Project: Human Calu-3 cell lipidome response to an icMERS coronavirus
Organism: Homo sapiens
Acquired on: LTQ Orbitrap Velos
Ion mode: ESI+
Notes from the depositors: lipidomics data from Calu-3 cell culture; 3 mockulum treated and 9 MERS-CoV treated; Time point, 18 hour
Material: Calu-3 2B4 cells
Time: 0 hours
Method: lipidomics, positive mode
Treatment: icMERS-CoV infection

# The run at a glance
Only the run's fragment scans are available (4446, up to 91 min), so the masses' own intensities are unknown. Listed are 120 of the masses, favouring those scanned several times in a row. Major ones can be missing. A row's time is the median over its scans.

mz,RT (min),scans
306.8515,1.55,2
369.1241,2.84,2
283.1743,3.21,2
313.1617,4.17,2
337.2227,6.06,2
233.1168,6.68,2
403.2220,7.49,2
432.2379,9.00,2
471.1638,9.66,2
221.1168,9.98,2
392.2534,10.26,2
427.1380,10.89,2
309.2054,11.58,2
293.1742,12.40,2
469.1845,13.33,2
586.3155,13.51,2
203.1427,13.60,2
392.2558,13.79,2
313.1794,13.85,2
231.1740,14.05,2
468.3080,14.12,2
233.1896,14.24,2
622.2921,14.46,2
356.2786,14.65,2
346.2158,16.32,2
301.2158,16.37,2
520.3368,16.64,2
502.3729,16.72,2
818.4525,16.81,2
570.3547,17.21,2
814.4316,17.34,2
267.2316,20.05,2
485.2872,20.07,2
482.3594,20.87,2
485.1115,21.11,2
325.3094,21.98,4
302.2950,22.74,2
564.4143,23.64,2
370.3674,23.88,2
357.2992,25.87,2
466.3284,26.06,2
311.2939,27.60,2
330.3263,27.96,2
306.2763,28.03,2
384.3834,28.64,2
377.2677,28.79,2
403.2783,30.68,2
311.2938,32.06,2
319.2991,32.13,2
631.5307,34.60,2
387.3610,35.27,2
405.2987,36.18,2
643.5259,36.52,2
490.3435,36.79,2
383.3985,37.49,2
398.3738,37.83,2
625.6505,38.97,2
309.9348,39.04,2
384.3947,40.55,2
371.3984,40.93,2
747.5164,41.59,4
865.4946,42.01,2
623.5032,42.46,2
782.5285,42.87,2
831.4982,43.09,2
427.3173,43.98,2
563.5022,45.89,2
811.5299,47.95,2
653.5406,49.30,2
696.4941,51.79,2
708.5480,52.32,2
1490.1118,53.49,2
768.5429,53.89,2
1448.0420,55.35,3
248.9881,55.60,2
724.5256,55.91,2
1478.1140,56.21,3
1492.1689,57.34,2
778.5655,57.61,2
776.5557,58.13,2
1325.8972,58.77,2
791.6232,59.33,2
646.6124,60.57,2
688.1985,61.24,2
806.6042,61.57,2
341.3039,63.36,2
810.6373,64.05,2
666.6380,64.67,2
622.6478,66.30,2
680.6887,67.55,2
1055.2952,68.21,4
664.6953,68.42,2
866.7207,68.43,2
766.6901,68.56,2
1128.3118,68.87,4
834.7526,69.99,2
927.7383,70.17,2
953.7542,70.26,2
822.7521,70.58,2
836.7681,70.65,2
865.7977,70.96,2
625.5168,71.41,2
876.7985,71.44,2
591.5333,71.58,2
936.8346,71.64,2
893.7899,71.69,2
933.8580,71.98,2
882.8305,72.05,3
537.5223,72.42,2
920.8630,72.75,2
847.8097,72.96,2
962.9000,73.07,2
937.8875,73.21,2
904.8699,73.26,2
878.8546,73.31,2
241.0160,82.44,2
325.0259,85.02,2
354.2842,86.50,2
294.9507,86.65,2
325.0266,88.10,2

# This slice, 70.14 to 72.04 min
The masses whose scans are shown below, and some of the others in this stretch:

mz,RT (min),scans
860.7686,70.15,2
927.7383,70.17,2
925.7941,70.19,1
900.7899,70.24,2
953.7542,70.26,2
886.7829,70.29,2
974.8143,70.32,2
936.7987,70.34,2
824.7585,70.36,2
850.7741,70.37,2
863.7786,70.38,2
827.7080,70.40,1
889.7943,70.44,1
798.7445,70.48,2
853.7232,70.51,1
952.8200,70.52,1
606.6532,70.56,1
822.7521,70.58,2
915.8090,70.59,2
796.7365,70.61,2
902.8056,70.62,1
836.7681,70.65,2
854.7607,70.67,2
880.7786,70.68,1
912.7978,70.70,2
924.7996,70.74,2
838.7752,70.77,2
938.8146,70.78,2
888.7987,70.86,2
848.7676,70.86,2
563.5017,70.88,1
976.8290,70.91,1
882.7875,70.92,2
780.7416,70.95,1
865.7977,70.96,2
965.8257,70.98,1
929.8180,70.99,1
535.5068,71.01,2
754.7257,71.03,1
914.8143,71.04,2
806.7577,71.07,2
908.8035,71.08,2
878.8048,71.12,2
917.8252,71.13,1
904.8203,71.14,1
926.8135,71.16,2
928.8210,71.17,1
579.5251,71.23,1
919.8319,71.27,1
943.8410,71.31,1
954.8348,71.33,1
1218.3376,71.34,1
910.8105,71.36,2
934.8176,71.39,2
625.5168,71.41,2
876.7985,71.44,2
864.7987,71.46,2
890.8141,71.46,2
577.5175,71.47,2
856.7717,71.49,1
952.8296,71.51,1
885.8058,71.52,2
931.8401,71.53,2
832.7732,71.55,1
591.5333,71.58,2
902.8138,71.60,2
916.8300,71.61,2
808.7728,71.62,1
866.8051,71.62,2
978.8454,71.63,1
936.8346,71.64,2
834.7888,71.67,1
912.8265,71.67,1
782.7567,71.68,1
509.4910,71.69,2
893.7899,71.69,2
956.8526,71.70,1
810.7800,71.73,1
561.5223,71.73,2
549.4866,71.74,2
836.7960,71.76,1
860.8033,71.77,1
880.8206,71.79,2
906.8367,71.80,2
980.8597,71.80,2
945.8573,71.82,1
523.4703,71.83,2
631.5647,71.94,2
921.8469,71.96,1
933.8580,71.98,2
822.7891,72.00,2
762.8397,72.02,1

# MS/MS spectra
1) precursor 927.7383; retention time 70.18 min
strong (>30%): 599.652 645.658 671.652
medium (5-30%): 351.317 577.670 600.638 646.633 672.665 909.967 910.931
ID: Composition C59H100NaO6+; not identified further. This scan alone may not settle the call.

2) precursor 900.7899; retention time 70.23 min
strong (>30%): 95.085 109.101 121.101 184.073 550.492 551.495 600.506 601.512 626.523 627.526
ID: By mass alone: 121.101 C9H13+, 109.101 C8H13+, 95.085 C7H11+.

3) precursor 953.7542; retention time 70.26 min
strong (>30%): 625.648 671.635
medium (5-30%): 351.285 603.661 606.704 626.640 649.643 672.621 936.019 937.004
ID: Ion formula probably C61H102NaO6+.
Peaks:
- 351.285 C20H40NaO3+
- 625.648 C41H85O3+
- 671.635 C45H83O3+
- 672.621 C48H80O+•

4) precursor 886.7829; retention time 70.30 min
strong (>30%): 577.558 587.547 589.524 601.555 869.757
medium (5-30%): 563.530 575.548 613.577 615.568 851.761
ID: Ion formula probably C56H104NO6+. Likely class: Glycerolipids.
Peaks:
- 577.558 C41H71N+•
- 601.555 C40H73O3+
- 613.577 C38H77O5+
- 615.568 C41H75O3+
- 869.757 C56H101O6+ (NH3 lost)

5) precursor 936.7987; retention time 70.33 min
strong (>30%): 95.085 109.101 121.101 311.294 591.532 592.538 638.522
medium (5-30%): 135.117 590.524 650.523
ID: Composition C60H106NO6+; not identified further.
Peaks:
- 95.085 C7H11+
- 109.101 C8H13+
- 121.101 C9H13+
- 135.117 C10H15+
- 311.294 C20H39O2+
- 590.524 C38H70O4+•
- 591.532 C38H71O4+
- 650.523 C43H70O4+•

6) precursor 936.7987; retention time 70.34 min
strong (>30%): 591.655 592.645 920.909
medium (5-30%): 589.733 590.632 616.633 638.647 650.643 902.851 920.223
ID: Ion formula probably C60H106NO6+.

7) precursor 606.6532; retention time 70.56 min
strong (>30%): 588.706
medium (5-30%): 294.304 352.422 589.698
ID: Likely inorganic or metal-containing ion.

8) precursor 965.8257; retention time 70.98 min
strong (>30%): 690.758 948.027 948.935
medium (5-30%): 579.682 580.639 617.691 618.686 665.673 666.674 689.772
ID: Ion formula probably C61H109N2O6+. Another ion of the same compound would help confirm this.

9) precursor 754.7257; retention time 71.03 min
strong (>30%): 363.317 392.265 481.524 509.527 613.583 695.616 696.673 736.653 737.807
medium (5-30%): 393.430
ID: Ion formula probably C47H96NO5+.

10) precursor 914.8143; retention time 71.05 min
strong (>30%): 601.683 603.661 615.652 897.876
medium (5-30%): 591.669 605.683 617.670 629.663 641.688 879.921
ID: Ion formula probably C58H108NO6+. This scan alone may not settle the call.

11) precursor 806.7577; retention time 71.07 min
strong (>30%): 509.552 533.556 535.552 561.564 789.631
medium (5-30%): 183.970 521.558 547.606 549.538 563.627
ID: Ion formula probably C51H100NO5+.

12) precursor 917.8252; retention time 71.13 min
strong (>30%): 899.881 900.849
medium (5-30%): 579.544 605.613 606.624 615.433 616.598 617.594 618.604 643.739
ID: Ion formula probably C57H109N2O6+. This scan alone may not settle the call.

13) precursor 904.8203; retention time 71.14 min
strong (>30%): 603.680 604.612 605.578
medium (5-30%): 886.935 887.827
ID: Ion formula probably C57H108NO6+. The selected precursor is its M+2 isotope peak.

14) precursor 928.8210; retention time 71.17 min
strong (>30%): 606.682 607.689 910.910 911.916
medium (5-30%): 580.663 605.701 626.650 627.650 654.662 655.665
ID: Composition C59H108NO6+; not identified further. The selected precursor is its M+2 isotope peak.

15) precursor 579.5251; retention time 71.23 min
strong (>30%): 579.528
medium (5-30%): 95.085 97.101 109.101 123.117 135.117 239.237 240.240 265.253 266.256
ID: By mass alone: 135.117 C10H15+, 123.117 C9H15+, 109.101 C8H13+, 97.101 C7H13+, 95.085 C7H11+.

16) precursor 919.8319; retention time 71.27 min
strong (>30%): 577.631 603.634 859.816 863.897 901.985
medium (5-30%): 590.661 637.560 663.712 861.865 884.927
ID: Ion formula probably C57H109N2O6+. The selected precursor is its M+2 isotope peak.

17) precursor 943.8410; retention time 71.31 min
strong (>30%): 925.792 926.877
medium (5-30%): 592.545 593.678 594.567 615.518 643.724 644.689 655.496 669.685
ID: Composition C59H111N2O6+; not identified further. Another ion of the same compound would help confirm this. Much of the strong signal is not assigned to this ion.

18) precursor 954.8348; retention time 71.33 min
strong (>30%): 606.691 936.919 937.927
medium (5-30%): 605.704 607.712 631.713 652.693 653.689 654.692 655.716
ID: Ion formula probably C61H110NO6+. The selected precursor is its M+2 isotope peak.

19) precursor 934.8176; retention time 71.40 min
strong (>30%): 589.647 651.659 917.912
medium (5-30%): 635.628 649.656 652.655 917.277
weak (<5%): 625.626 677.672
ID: Ion formula probably C61H108NO5+. This scan alone may not settle the call.

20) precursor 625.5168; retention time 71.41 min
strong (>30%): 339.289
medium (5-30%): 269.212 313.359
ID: Ion formula probably C41H69O4+.
Peaks:
- 339.289 C21H39O3+

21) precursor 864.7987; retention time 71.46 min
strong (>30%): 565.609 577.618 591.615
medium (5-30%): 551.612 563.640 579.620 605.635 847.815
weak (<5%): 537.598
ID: Composition C54H106NO6+; not identified further. This scan alone may not settle the call.

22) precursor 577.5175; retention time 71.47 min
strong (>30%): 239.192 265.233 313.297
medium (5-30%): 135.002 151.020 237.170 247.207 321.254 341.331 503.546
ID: Composition C37H69O4+; not identified further. This scan alone may not settle the call.

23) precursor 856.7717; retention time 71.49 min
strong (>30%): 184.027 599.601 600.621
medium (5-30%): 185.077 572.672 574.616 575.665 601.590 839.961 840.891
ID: Ion formula probably C55H102NO5+. This scan alone may not settle the call.
Peaks:
- 599.601 C41H77NO+•
- 601.590 C41H77O2+

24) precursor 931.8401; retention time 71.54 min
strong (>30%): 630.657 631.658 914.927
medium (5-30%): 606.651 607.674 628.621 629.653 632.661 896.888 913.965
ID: Ion formula probably C58H111N2O6+. Another ion of the same compound would help confirm this.

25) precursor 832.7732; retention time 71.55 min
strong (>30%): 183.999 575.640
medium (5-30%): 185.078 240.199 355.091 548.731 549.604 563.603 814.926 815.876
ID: Ion formula probably C53H102NO5+. This scan alone may not settle the call.

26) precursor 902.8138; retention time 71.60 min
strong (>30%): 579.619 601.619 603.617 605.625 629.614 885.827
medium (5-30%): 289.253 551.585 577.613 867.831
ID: Ion formula probably C57H108NO6+. This scan alone may not settle the call.

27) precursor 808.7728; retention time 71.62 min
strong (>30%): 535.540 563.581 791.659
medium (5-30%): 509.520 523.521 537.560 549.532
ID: Ion formula probably C51H102NO5+. This scan alone may not settle the call.

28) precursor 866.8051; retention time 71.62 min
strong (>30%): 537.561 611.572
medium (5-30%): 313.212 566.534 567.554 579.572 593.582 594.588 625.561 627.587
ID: Ion formula probably C54H106NO6+. The selected precursor is its M+2 isotope peak.

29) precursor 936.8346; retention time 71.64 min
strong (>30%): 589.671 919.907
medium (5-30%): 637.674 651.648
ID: Ion formula probably C61H110NO5+. This scan alone may not settle the call. Much of the strong signal is not assigned to this ion.

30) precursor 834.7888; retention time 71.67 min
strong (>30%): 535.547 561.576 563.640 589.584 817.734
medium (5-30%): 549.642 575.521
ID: Ion formula probably C53H104NO5+. This scan alone may not settle the call.

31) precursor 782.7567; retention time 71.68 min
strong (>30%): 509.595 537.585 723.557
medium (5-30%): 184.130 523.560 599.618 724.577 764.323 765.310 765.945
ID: Ion formula probably C49H100NO5+. This scan alone may not settle the call.

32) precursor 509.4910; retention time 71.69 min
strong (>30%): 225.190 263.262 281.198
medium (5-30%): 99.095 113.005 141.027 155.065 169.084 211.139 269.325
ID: Ion formula probably C33H65O3+. This scan alone may not settle the call. Much of the strong signal is not assigned to this ion.

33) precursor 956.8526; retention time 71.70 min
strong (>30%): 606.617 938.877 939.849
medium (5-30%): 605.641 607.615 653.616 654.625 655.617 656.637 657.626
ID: Composition C61H112NO6+; not identified further. The selected precursor is its M+2 isotope peak.

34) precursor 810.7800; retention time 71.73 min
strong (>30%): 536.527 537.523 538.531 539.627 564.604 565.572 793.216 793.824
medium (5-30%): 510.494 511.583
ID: Ion formula probably C51H102NO5+. The selected precursor is its M+2 isotope peak.

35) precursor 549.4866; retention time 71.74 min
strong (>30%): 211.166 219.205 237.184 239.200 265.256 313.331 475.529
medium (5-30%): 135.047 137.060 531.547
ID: Ion formula probably C35H65O4+.

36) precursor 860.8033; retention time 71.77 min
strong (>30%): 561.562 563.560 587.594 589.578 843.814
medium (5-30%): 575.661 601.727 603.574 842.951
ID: Ion formula probably C55H106NO5+.

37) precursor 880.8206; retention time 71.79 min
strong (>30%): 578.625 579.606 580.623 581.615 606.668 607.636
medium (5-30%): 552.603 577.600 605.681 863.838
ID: Ion formula probably C55H108NO6+. The selected precursor is its M+2 isotope peak.

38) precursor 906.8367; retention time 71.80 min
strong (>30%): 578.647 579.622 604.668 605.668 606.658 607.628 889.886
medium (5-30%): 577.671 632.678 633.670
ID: Ion formula probably C57H110NO6+. The selected precursor is its M+2 isotope peak.

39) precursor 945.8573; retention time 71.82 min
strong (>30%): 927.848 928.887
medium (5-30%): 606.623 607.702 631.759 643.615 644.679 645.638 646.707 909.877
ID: Ion formula probably C59H113N2O6+. Another ion of the same compound would help confirm this.

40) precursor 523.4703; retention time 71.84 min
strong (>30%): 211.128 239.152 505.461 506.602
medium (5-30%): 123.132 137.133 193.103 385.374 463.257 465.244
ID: Composition C33H63O4+; not identified further. This scan alone may not settle the call.

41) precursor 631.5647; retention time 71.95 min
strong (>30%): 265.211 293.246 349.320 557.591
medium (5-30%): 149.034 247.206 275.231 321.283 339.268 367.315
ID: Ion formula probably C41H75O4+.

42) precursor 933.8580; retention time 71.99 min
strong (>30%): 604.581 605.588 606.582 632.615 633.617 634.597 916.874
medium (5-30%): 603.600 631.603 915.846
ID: Ion formula probably C58H113N2O6+. This scan alone may not settle the call.

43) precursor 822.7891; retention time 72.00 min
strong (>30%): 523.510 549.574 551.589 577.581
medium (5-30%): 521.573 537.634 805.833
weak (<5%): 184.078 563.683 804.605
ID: Ion formula probably C52H104NO5+.

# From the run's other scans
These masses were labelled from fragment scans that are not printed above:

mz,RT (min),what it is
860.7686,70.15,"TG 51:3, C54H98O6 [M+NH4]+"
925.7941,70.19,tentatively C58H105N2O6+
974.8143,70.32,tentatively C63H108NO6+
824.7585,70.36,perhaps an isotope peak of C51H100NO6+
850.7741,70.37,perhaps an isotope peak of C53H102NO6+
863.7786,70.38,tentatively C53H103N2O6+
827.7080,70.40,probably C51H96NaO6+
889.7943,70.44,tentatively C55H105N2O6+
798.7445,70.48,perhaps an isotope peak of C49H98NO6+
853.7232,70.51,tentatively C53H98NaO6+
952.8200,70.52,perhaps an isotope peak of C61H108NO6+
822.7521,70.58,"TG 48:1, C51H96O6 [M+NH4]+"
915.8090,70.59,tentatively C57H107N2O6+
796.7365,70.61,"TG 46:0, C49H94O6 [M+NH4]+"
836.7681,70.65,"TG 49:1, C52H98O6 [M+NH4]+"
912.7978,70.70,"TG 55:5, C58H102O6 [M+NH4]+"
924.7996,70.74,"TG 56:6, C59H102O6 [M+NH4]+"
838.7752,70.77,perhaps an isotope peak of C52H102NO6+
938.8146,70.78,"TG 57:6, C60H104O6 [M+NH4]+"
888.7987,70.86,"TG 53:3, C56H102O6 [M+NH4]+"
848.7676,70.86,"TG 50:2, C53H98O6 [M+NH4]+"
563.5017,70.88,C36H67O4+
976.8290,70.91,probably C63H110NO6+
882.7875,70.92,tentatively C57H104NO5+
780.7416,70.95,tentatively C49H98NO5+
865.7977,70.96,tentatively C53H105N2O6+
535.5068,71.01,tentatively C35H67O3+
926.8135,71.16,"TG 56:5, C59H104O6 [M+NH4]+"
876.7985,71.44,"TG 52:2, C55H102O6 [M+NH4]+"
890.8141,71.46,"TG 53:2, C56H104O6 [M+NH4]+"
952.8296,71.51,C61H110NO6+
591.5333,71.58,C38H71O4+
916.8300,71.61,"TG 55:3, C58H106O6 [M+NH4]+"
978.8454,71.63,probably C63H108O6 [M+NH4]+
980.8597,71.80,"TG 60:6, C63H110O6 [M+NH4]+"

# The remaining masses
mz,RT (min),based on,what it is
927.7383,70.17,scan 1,probably C59H100NaO6+
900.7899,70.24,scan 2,no label
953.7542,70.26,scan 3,tentatively C61H102NaO6+
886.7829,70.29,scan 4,tentatively C56H104NO6+
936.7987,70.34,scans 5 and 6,C60H106NO6+
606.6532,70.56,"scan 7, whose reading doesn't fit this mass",no label
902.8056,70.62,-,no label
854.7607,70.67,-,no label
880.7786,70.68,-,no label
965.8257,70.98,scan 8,tentatively C61H109N2O6+
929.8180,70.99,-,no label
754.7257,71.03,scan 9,tentatively C47H96NO5+
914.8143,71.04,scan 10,tentatively C58H108NO6+
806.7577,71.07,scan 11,tentatively C51H100NO5+
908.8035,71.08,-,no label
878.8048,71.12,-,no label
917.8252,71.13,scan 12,tentatively C57H109N2O6+
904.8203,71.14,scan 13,perhaps an isotope peak of C57H108NO6+
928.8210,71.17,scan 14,perhaps an isotope peak of C59H108NO6+
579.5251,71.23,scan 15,no label
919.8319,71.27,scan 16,perhaps an isotope peak of C57H109N2O6+
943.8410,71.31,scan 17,probably C59H111N2O6+ (the spectrum may be mixed)
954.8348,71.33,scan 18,perhaps an isotope peak of C61H110NO6+
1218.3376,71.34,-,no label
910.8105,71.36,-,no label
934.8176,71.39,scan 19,tentatively C61H108NO5+
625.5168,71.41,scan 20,tentatively C41H69O4+
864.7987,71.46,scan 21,probably C54H106NO6+
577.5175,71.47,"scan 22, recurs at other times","probably C37H69O4+ (perhaps background, or a peak's tail)"
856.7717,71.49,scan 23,tentatively C55H102NO5+
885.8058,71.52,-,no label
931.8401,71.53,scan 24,tentatively C58H111N2O6+
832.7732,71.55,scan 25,tentatively C53H102NO5+
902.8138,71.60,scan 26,tentatively C57H108NO6+
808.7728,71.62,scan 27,tentatively C51H102NO5+
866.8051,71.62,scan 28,perhaps an isotope peak of C54H106NO6+
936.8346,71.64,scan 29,tentatively C61H110NO5+ (the spectrum may be mixed)
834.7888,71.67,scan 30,tentatively C53H104NO5+
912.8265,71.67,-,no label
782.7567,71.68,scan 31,tentatively C49H100NO5+
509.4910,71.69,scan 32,tentatively C33H65O3+ (the spectrum may be mixed)
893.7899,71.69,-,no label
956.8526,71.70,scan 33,perhaps an isotope peak of C61H112NO6+
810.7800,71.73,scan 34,perhaps an isotope peak of C51H102NO5+
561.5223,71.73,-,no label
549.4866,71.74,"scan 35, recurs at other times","tentatively C35H65O4+ (perhaps background, or a peak's tail)"
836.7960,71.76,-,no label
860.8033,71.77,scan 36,tentatively C55H106NO5+
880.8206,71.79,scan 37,perhaps an isotope peak of C55H108NO6+
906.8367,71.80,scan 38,perhaps an isotope peak of C57H110NO6+
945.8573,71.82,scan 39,tentatively C59H113N2O6+
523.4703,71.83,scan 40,probably C33H63O4+
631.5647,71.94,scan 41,tentatively C41H75O4+
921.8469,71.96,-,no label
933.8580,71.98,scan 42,tentatively C58H113N2O6+
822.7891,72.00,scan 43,tentatively C52H104NO5+
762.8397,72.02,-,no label